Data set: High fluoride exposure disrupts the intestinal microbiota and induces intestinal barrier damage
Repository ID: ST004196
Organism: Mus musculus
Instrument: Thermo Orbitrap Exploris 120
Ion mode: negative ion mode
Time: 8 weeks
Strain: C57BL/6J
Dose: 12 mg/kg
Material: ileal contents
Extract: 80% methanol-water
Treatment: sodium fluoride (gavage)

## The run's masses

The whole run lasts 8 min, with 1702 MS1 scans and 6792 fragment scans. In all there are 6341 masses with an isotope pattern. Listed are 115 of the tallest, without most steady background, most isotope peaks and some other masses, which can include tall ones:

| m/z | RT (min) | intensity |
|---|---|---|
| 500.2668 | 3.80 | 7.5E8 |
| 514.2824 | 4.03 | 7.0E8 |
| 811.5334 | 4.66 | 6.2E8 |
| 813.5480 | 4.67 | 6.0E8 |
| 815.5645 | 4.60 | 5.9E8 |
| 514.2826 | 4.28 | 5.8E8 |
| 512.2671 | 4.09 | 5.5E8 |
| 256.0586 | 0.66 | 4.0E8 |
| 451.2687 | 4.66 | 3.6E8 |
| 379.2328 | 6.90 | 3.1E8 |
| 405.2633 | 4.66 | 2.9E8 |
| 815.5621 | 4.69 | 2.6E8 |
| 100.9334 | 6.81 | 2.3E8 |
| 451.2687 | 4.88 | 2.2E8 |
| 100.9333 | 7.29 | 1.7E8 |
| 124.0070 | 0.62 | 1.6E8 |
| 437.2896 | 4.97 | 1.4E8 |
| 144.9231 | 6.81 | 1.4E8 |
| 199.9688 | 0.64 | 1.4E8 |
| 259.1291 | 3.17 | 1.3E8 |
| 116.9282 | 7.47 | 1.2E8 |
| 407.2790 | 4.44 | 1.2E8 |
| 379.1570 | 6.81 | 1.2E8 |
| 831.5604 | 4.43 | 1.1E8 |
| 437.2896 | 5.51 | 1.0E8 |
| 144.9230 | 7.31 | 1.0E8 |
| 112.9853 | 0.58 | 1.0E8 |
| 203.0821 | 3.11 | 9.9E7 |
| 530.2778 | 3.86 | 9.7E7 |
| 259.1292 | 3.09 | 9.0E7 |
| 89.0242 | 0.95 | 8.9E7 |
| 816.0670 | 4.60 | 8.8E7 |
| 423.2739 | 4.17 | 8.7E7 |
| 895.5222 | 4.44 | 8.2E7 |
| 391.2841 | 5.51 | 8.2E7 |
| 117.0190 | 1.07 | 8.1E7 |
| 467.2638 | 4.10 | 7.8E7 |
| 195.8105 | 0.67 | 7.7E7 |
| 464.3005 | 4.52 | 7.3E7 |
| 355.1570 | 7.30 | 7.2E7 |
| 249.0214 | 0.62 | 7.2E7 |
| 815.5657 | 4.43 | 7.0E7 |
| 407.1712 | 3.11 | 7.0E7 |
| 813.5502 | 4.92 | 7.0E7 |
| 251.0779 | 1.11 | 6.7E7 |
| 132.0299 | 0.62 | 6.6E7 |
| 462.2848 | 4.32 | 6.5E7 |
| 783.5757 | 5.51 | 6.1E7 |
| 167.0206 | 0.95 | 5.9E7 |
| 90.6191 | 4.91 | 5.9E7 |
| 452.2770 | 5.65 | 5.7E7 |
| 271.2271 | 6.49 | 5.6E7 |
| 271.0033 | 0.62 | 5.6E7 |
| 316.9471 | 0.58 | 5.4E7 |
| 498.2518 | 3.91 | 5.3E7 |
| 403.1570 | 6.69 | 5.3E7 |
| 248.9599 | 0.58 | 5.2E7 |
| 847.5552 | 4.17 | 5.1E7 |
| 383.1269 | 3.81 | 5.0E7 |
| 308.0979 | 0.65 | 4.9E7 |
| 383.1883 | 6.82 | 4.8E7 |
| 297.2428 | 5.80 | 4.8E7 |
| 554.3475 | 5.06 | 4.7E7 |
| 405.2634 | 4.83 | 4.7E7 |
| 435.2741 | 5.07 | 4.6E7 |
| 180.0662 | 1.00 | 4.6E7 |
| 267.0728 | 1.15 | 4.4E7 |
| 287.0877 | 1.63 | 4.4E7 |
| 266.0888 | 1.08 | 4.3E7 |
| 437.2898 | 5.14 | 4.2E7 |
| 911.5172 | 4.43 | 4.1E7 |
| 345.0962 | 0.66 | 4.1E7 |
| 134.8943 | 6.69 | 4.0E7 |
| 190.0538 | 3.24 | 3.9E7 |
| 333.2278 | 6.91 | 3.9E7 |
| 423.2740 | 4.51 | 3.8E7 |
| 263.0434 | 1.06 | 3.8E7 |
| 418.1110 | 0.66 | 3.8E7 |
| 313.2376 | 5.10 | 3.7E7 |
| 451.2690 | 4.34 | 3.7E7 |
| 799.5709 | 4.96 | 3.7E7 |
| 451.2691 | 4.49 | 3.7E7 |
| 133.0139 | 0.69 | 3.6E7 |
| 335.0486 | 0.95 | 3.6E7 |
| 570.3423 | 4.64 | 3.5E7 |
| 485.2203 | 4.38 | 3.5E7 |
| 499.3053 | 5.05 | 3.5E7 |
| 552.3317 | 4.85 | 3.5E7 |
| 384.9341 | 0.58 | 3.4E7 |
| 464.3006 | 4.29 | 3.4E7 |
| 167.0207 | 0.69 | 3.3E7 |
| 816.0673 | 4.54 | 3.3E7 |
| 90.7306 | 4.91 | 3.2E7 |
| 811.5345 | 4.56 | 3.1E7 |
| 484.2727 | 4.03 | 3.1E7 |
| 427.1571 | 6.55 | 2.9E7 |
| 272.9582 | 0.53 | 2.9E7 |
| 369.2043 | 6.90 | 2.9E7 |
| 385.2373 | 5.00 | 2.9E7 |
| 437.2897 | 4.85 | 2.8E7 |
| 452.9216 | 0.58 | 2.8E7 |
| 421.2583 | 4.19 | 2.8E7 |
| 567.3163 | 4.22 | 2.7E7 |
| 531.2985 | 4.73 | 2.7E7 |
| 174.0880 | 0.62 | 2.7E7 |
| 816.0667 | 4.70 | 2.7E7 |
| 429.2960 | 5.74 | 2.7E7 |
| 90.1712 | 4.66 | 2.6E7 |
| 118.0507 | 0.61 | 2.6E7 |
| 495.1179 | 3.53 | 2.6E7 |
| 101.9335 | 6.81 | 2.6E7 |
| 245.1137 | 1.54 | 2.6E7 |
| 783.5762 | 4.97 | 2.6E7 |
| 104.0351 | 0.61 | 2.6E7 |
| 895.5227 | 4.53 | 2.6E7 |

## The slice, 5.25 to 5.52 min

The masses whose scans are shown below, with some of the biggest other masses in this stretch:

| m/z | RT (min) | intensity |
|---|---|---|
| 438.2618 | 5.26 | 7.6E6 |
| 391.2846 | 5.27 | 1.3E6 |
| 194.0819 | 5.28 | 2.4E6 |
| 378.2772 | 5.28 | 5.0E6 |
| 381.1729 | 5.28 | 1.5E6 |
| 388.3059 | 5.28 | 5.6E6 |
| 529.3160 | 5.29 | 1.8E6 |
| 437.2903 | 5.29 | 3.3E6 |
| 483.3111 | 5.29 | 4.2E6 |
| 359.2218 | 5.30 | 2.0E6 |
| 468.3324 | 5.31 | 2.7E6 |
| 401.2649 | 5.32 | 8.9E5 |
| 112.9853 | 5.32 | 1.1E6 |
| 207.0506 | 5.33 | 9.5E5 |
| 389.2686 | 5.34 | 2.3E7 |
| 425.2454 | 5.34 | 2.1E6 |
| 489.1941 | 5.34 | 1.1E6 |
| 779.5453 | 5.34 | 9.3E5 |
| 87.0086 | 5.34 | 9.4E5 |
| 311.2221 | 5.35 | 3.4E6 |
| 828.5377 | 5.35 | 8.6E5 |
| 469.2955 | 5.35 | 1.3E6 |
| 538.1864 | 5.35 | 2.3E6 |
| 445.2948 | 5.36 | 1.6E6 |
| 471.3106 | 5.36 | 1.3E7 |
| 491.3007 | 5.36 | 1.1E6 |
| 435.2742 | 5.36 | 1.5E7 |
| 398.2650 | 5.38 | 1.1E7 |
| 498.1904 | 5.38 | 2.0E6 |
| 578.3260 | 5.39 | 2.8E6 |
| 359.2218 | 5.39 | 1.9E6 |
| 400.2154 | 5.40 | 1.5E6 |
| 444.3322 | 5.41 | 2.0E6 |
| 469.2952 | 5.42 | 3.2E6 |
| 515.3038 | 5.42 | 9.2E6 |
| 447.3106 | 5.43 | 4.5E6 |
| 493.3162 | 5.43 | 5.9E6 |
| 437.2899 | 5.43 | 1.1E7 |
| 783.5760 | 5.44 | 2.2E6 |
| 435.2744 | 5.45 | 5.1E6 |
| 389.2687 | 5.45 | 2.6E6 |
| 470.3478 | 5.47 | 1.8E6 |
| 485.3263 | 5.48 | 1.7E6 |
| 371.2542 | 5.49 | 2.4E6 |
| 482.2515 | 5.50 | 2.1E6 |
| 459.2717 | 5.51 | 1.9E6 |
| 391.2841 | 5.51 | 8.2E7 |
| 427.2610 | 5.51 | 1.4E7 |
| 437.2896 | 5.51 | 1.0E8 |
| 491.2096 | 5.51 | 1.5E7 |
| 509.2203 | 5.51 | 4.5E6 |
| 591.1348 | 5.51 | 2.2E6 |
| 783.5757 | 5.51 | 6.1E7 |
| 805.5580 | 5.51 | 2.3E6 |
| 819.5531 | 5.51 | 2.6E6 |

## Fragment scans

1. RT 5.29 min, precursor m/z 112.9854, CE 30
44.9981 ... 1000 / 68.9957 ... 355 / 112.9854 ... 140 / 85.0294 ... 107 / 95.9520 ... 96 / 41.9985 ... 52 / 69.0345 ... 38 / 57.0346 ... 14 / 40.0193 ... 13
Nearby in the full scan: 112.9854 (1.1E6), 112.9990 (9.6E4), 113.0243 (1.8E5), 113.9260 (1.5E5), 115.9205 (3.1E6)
Composition C2F3O2-; not identified further. Much of the strong signal is not assigned to this ion.

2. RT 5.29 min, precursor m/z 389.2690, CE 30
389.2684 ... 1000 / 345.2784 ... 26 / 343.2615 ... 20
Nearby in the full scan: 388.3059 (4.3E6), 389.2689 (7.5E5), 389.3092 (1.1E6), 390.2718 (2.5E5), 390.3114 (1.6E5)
Composition C24H37O4-; not identified further. Confidence 1.00. Class: Steroids and steroid derivatives. The spectrum may be mixed.
Peaks:
  345.2784: C23H37O2- (CO2 lost)
  389.2684: C24H37O4- (precursor)

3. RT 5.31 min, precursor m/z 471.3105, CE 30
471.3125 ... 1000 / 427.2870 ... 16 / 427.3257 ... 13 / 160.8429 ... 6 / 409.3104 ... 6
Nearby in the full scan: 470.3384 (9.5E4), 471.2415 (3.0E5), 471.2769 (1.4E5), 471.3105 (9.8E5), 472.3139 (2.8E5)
Best ion formula, uncertain: C29H43O5-.

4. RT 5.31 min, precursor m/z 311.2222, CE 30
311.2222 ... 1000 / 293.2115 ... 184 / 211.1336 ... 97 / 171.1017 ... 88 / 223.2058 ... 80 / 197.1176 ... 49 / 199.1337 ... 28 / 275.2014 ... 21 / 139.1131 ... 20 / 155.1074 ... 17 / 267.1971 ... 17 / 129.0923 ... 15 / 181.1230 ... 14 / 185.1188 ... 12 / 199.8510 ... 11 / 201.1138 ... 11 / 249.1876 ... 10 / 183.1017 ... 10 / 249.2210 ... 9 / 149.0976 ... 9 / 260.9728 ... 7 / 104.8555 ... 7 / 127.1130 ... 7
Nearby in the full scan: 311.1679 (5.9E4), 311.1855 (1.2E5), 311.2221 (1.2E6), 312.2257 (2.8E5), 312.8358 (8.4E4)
C18H31O4-; most likely C18H32O4 as [M-H]-. No structure assigned. Confidence 0.92.
Structure candidates for C18H32O4 [M-H]-, most likely first:
  0.18 CCCCCC1OC1CC1OC1CCCCCCCC(=O)O
  0.82 other
Peaks:
  129.0923: C7H13O2- (C11H18O2 lost)
  139.1131: C9H15O- (C9H16O3 lost)
  149.0976: C10H13O- (C8H18O3 lost)
  155.1074: C9H15O2- (C9H16O2 lost)
  171.1017: C9H15O3- (C9H16O lost)
  181.1230: C11H17O2- (C7H14O2 lost)
  183.1017: C10H15O3- (C8H16O lost)
  185.1188: C10H17O3- (C8H14O lost)
  197.1176: C11H17O3- (C7H14O lost)
  199.1337: C11H19O3- (C7H12O lost)
  201.1138: C10H17O4- (C8H14 lost)
  211.1336: C12H19O3- (C6H12O lost)
  223.2058: C15H27O- (C3H4O3 lost)
  249.2210: C17H29O- (CH2O3 lost)
  275.2014: C18H27O2- (2 H2O lost)
  293.2115: C18H29O3- (H2O lost)
  311.2222: C18H31O4- (precursor)

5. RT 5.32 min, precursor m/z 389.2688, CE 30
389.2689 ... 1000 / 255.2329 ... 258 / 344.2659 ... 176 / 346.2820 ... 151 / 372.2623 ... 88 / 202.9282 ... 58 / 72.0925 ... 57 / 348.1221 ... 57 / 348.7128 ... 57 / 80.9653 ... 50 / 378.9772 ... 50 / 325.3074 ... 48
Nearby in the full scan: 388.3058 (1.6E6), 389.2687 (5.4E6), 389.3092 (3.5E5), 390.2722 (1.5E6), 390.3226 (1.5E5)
Best ion formula, uncertain: C24H37O4-.

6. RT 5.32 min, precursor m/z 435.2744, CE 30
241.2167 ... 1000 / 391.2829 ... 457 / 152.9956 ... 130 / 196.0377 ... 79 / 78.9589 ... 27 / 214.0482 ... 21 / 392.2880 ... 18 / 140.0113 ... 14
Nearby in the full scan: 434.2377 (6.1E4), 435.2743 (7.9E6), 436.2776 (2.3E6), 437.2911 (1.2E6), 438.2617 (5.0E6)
Comes out with scan 2, and together they fit one molecule, C24H38O4, as [M-H]- there and [M+HCOO]- here. That would make the ion C25H39O6-.
Peaks:
  241.2167: C15H29O2- (C10H10O4 lost)

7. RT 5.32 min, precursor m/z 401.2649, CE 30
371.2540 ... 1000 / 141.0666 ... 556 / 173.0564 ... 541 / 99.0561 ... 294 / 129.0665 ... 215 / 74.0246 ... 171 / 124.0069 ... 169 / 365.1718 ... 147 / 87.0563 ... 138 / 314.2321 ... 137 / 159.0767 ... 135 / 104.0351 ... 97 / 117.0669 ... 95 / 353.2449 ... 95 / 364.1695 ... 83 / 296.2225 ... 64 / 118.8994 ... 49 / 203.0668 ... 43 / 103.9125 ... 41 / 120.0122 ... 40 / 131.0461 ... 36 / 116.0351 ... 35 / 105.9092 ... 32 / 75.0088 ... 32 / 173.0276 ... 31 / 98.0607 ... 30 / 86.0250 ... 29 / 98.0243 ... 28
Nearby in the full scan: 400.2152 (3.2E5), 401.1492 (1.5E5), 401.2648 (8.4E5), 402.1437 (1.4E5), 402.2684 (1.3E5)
C20H37N2O6-; most likely C20H38N2O6 as [M-H]-. No structure assigned. Confidence 0.96. Class: Carboxylic acids and derivatives.
Structure candidates for C20H38N2O6 [M-H]-, most likely first:
  0.12 CCCCCCCCCCCCC(O)CC(=O)NCC(=O)NC(CO)C(=O)O (in silico)
  0.03 CC(C)CCCCCCCCCC(O)CC(=O)NCC(=O)NC(CO)C(=O)O (in silico)
  0.85 other
Peaks:
  74.0246: C2H4NO2-
  87.0563: C3H7N2O-
  99.0561: C4H7N2O-
  104.0351: C3H6NO3-
  117.0669: C4H9N2O2-
  129.0665: C5H9N2O2-
  141.0666: C6H9N2O2-
  159.0767: C6H11N2O3-
  173.0564: C6H9N2O4-
  203.0668: C7H11N2O5- (C13H26O lost)
  296.2225: C17H30NO3- (C3H7NO3 lost)
  314.2321: C17H32NO4- (C3H5NO2 lost)
  371.2540: C19H35N2O5- (CH2O lost)

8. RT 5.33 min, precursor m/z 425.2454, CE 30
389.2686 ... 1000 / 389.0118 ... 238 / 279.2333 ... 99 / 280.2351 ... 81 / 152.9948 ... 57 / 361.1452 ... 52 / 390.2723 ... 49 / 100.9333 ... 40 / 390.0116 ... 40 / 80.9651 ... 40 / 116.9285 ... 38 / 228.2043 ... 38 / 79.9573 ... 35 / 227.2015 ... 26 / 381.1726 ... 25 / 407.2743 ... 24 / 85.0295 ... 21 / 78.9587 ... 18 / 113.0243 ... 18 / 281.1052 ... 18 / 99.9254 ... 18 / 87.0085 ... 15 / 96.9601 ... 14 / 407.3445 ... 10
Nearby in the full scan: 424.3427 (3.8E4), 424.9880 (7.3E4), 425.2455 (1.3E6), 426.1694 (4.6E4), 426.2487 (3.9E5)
Elutes with scan 2, and the two masses fit one molecule, C24H38O4, as [M-H]- there and [M+Cl]- here. So this ion is probably C24H38ClO4-.
Peaks:
  152.9948: C4H6ClO4-
  279.2333: C18H31O2- (C6H7ClO2 lost)
  389.2686: C24H37O4- (HCl lost)

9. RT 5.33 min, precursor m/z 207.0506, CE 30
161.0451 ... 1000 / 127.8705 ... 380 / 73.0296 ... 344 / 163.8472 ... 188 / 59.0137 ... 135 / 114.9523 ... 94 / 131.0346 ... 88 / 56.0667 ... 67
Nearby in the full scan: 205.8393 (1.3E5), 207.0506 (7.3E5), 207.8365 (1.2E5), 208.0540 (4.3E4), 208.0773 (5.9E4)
Composition C7H11O7-; not identified further. Confidence 0.99.
Peaks:
  59.0137: C2H3O2- (C5H8O5 lost)
  73.0296: C3H5O2- (C4H6O5 lost)
  131.0346: C5H7O4- (C2H4O3 lost)
  161.0451: C6H9O5- (CH2O2 lost)

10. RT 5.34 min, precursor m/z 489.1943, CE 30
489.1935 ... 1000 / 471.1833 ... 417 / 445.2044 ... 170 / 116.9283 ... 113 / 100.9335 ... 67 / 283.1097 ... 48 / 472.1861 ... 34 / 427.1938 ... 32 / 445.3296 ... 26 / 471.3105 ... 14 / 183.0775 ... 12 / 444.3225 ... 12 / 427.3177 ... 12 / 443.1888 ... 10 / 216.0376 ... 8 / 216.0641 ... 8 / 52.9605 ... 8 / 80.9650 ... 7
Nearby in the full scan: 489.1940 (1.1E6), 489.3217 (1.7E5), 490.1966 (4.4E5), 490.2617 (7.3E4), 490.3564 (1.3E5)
Neutral losses: H2O to 471.1833, CO2 to 445.2044. Tentative formulas, best first: C29H30ClN2O3-, score 0.20.

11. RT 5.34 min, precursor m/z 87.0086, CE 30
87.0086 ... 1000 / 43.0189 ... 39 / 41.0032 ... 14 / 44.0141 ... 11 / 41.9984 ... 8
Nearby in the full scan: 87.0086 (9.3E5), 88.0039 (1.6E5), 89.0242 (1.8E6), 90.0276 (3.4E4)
Composition C3H3O3-; not identified further. Confidence 1.00.
Peaks:
  41.0032: C2HO- (CH2O2 lost)
  43.0189: C2H3O- (CO2 lost)
  87.0086: C3H3O3- (precursor)

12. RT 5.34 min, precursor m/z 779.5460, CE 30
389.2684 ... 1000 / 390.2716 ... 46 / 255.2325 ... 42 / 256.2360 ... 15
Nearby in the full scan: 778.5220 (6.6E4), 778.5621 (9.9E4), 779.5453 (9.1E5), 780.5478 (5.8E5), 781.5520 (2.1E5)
Appears at about the same time as scan 2, and together they fit one molecule, C24H38O4, as [M-H]- there and [2M-H]- here. So this ion is probably C48H75O8-.
Peaks:
  255.2325: C16H31O2-
  389.2684: C24H37O4-

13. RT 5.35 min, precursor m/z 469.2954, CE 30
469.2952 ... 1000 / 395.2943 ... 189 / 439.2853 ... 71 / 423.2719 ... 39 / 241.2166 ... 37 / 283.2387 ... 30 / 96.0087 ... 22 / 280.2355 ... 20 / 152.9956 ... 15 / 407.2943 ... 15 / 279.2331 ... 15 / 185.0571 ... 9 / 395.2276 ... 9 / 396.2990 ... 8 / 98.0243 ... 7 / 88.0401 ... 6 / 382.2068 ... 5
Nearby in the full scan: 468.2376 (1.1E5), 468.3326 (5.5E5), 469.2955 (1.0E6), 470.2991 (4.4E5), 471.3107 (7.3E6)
C29H41O5-; most likely C29H42O5 as [M-H]-. No structure assigned. A better scan would help confirm this. Confidence 0.92.
Structure candidates for C29H42O5 [M-H]-, most likely first:
  0.17 Camphoratin G, C=C(CCC(C)C1CCC2C3=C(C(=O)CC21C)C1(C)CCC(=O)C(C)C1CC3O)C(C)C(=O)O
  0.03 19alpha-19-Hydroxy-3,11-dioxo-12-ursen-28-oic acid, CC1CCC2(C(=O)O)CCC3C(=CC(=O)C4C3(C)CCC3C(C)(C)C(=O)CCC34C)C2C1(C)O
  0.80 other
Peaks:
  241.2166: C15H29O2-
  279.2331: C18H31O2- (C11H10O3 lost)
  395.2943: C27H39O2- (C2H2O3 lost)
  407.2943: C28H39O2- (CH2O3 lost)
  439.2853: C28H39O4- (CH2O lost)
  469.2952: C29H41O5- (precursor)

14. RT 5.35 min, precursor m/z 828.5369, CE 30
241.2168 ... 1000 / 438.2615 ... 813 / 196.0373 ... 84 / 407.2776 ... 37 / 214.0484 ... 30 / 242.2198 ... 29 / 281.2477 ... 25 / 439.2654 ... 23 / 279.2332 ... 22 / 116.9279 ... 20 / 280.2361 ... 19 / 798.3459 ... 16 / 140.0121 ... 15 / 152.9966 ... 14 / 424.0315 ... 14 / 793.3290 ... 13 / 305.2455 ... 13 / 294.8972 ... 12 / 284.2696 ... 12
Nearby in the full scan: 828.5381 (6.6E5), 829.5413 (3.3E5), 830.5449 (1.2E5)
Best ion formula, uncertain: C44H79NO11P-.
Peaks:
  196.0373: C5H11NO5P-
  241.2168: C15H29O2-
  438.2615: C20H41NO7P-

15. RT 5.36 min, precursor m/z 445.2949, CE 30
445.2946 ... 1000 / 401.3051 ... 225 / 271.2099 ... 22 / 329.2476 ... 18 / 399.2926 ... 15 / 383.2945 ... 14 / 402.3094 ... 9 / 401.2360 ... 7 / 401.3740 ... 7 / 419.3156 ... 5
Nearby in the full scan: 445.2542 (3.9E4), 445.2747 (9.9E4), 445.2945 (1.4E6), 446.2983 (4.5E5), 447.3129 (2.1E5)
C27H41O5-; most likely C27H42O5 as [M-H]-. No structure assigned. Confidence 0.99.
Peaks:
  329.2476: C22H33O2- (C5H8O3 lost)
  383.2945: C26H39O2- (CH2O3 lost)
  401.3051: C26H41O3- (CO2 lost)
  445.2946: C27H41O5- (precursor)

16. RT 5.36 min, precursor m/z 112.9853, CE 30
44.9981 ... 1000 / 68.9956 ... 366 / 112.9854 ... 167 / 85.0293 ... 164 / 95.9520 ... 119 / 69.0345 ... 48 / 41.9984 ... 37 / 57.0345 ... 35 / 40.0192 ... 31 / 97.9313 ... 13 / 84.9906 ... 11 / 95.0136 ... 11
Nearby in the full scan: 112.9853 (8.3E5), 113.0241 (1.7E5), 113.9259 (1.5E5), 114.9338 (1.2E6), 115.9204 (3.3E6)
Composition C2F3O2-; not identified further. Much of the strong signal is not assigned to this ion.

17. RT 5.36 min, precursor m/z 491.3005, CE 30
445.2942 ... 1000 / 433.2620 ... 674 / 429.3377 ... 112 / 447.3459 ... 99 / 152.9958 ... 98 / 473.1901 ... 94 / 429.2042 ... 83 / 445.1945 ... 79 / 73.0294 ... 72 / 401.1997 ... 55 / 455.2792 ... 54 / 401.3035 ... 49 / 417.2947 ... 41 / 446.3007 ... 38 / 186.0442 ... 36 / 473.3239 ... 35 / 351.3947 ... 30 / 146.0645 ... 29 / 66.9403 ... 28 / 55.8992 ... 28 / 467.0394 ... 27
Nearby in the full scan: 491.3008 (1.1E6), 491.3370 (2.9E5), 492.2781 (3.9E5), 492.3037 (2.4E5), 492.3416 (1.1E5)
Elutes with scan 15, and together they fit one molecule, C27H42O5, as [M-H]- there and [M+HCOO]- here. So this ion is probably C28H43O7-.
Peaks:
  73.0294: C3H5O2-
  445.2942: C27H41O5- (CH2O2 lost)
  455.2792: C28H39O5- (2 H2O lost)

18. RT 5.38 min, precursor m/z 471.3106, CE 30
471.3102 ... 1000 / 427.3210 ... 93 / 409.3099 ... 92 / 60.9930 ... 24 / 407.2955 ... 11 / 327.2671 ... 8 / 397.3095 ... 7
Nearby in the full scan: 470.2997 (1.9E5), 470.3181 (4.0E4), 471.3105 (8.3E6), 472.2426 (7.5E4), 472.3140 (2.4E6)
Composition C29H43O5-; not identified further. Confidence 1.00.
Peaks:
  60.9930: CHO3-
  397.3095: C27H41O2- (C2H2O3 lost)
  407.2955: C28H39O2- (CH2O2 + H2O lost)
  409.3099: C28H41O2- (CH2O3 lost)
  427.3210: C28H43O3- (CO2 lost)
  471.3102: C29H43O5- (precursor)

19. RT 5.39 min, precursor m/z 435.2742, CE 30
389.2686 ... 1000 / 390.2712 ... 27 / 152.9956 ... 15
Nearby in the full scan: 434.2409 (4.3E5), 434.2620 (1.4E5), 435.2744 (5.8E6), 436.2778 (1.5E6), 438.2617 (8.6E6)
Elutes with scan 2, and the two masses fit one molecule, C24H38O4, as [M-H]- there and [M+HCOO]- here. The ion is then C25H39O6-.
Peaks:
  389.2686: C24H37O4- (CH2O2 lost)

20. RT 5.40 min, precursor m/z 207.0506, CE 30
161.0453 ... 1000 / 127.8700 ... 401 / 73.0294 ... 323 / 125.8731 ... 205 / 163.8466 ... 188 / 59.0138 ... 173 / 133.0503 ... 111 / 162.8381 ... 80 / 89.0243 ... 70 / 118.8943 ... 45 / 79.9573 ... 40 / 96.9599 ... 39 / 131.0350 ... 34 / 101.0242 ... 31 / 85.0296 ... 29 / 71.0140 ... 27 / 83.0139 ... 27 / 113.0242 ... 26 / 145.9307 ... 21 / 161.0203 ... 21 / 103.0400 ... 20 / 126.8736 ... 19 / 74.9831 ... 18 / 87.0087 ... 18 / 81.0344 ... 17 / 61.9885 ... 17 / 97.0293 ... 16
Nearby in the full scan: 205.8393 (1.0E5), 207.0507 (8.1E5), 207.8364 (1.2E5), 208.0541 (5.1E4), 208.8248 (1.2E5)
Composition C7H11O7-; not identified further. Confidence 0.99.
Peaks:
  59.0138: C2H3O2- (C5H8O5 lost)
  73.0294: C3H5O2- (C4H6O5 lost)
  89.0243: C3H5O3- (C4H6O4 lost)
  133.0503: C5H9O4- (C2H2O3 lost)
  161.0453: C6H9O5- (CH2O2 lost)

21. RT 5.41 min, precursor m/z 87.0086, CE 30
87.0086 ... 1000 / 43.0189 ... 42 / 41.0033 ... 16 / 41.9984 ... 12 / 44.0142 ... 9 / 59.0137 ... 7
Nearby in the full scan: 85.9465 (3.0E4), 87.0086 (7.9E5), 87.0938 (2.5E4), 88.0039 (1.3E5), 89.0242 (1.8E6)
Composition C3H3O3-; not identified further. Confidence 1.00.
Peaks:
  41.0033: C2HO- (CH2O2 lost)
  43.0189: C2H3O- (CO2 lost)
  59.0137: C2H3O2- (CO lost)
  87.0086: C3H3O3- (precursor)

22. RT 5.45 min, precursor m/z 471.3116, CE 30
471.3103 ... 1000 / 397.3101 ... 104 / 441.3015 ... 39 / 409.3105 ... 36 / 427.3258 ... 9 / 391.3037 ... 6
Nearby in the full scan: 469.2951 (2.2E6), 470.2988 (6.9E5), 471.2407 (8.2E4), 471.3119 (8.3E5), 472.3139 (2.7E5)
C29H43O5-; most likely C29H44O5 as [M-H]-. No structure assigned. Confidence 0.99. Class: Prenol lipids.
Structure candidates for C29H44O5 [M-H]-, most likely first:
  0.11 CC(=CCCC(C)C1CCC2(C)C3CCC45OCC3(C(=O)CC12C)C4CCC(O)C5C)C(=O)O
  0.89 other
Peaks:
  397.3101: C27H41O2- (C2H2O3 lost)
  409.3105: C28H41O2- (CH2O3 lost)
  471.3103: C29H43O5- (precursor)

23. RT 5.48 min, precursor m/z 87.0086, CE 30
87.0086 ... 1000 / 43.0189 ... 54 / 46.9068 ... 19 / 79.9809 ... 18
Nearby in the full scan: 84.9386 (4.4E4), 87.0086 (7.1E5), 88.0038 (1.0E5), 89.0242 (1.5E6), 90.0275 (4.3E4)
Composition C3H3O3-; not identified further. Confidence 1.00.
Peaks:
  43.0189: C2H3O- (CO2 lost)
  87.0086: C3H3O3- (precursor)

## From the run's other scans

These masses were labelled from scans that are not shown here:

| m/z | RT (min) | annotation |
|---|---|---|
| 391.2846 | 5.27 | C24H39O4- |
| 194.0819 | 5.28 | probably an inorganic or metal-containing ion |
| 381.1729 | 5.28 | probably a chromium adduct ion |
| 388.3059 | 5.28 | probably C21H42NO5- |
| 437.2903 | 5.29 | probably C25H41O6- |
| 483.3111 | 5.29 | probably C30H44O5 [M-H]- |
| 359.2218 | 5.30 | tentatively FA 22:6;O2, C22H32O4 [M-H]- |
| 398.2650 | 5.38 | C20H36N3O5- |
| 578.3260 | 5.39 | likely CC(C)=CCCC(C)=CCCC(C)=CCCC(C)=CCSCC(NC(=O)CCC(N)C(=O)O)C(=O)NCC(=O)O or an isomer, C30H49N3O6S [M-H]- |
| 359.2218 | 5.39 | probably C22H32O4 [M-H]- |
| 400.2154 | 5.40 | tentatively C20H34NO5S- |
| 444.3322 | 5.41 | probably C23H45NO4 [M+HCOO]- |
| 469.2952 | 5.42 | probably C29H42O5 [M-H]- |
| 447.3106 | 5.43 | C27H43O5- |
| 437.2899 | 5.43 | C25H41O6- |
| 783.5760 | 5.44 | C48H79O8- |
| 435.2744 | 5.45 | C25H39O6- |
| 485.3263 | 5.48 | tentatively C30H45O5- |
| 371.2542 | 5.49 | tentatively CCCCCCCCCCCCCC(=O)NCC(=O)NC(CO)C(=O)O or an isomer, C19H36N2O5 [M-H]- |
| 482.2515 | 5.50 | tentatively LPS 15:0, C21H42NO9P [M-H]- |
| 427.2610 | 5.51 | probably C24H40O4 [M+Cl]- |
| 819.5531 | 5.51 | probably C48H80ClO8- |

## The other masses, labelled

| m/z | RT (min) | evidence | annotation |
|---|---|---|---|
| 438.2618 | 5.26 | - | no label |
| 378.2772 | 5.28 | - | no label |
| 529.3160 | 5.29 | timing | probably [M+HCOO]- of the molecule that gives 483.3111 (C30H44O5) |
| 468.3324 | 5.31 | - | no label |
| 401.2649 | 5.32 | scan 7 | probably C20H38N2O6 [M-H]- |
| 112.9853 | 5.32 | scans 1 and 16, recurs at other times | probably C2F3O2- (the spectrum may be mixed) (perhaps background, or a peak's tail) |
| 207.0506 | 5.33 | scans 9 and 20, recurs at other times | C7H11O7- (perhaps background, or a peak's tail) |
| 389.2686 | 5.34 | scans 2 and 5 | C24H37O4- (the spectrum may be mixed), which with 435.2742, 425.2454 and 779.5453 fits [M-H]- of C24H38O4 |
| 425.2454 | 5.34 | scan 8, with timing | probably [M+Cl]- of the molecule that gives 389.2686 (C24H38O4) |
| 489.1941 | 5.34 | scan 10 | no label |
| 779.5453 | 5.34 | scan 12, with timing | probably [2M-H]- of the molecule that gives 389.2686 (C24H38O4) |
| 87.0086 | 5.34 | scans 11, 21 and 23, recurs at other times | C3H3O3- (perhaps background, or a peak's tail) |
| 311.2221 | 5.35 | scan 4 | probably C18H32O4 [M-H]- |
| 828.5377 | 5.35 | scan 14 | tentatively C44H79NO11P- |
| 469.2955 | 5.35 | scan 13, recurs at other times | probably C29H42O5 [M-H]- (perhaps background, or a peak's tail) |
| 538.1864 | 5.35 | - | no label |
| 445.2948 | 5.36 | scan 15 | probably C27H42O5 [M-H]- |
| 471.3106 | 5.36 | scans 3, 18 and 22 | probably C29H44O5 [M-H]- |
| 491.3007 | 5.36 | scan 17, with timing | probably [M+HCOO]- of the molecule that gives 445.2948 (C27H42O5) |
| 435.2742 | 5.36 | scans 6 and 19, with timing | probably [M+HCOO]- of the molecule that gives 389.2686 (C24H38O4) |
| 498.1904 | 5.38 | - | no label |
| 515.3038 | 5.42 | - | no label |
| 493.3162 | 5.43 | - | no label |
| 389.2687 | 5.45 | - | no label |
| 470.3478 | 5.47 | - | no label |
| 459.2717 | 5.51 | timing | probably [M-H+HCOONa]- of the molecule that gives 427.2610 (C24H40O4) |
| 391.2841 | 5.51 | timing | probably [M-H]- of the molecule that gives 427.2610 (C24H40O4) |
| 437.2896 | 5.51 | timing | probably [M+HCOO]- of the molecule that gives 427.2610 (C24H40O4) |
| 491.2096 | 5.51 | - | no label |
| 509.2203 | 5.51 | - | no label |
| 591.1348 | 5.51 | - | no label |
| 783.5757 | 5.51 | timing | probably [2M-H]- of the molecule that gives 427.2610 (C24H40O4) |
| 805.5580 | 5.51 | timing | probably [2M+Na-2H]- of the molecule that gives 427.2610 (C24H40O4) |

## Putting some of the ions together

- At 5.29 min, 2 masses probably come from one molecule, C30H44O5: 483.3111 [M-H]- and 529.3160 [M+HCOO]-.
- At 5.34 min, 4 masses probably come from one molecule, C24H38O4: 389.2686 [M-H]-, 435.2742 [M+HCOO]-, 425.2454 [M+Cl]- and 779.5453 [2M-H]-.
- At 5.36 min, 2 masses probably come from one molecule, C27H42O5: 445.2948 [M-H]- and 491.3007 [M+HCOO]-.
- At 5.51 min, 6 masses probably come from one molecule, C24H40O4: 427.2610 [M+Cl]-, 391.2841 [M-H]-, 437.2896 [M+HCOO]-, 459.2717 [M-H+HCOONa]-, 783.5757 [2M-H]- and 805.5580 [2M+Na-2H]-.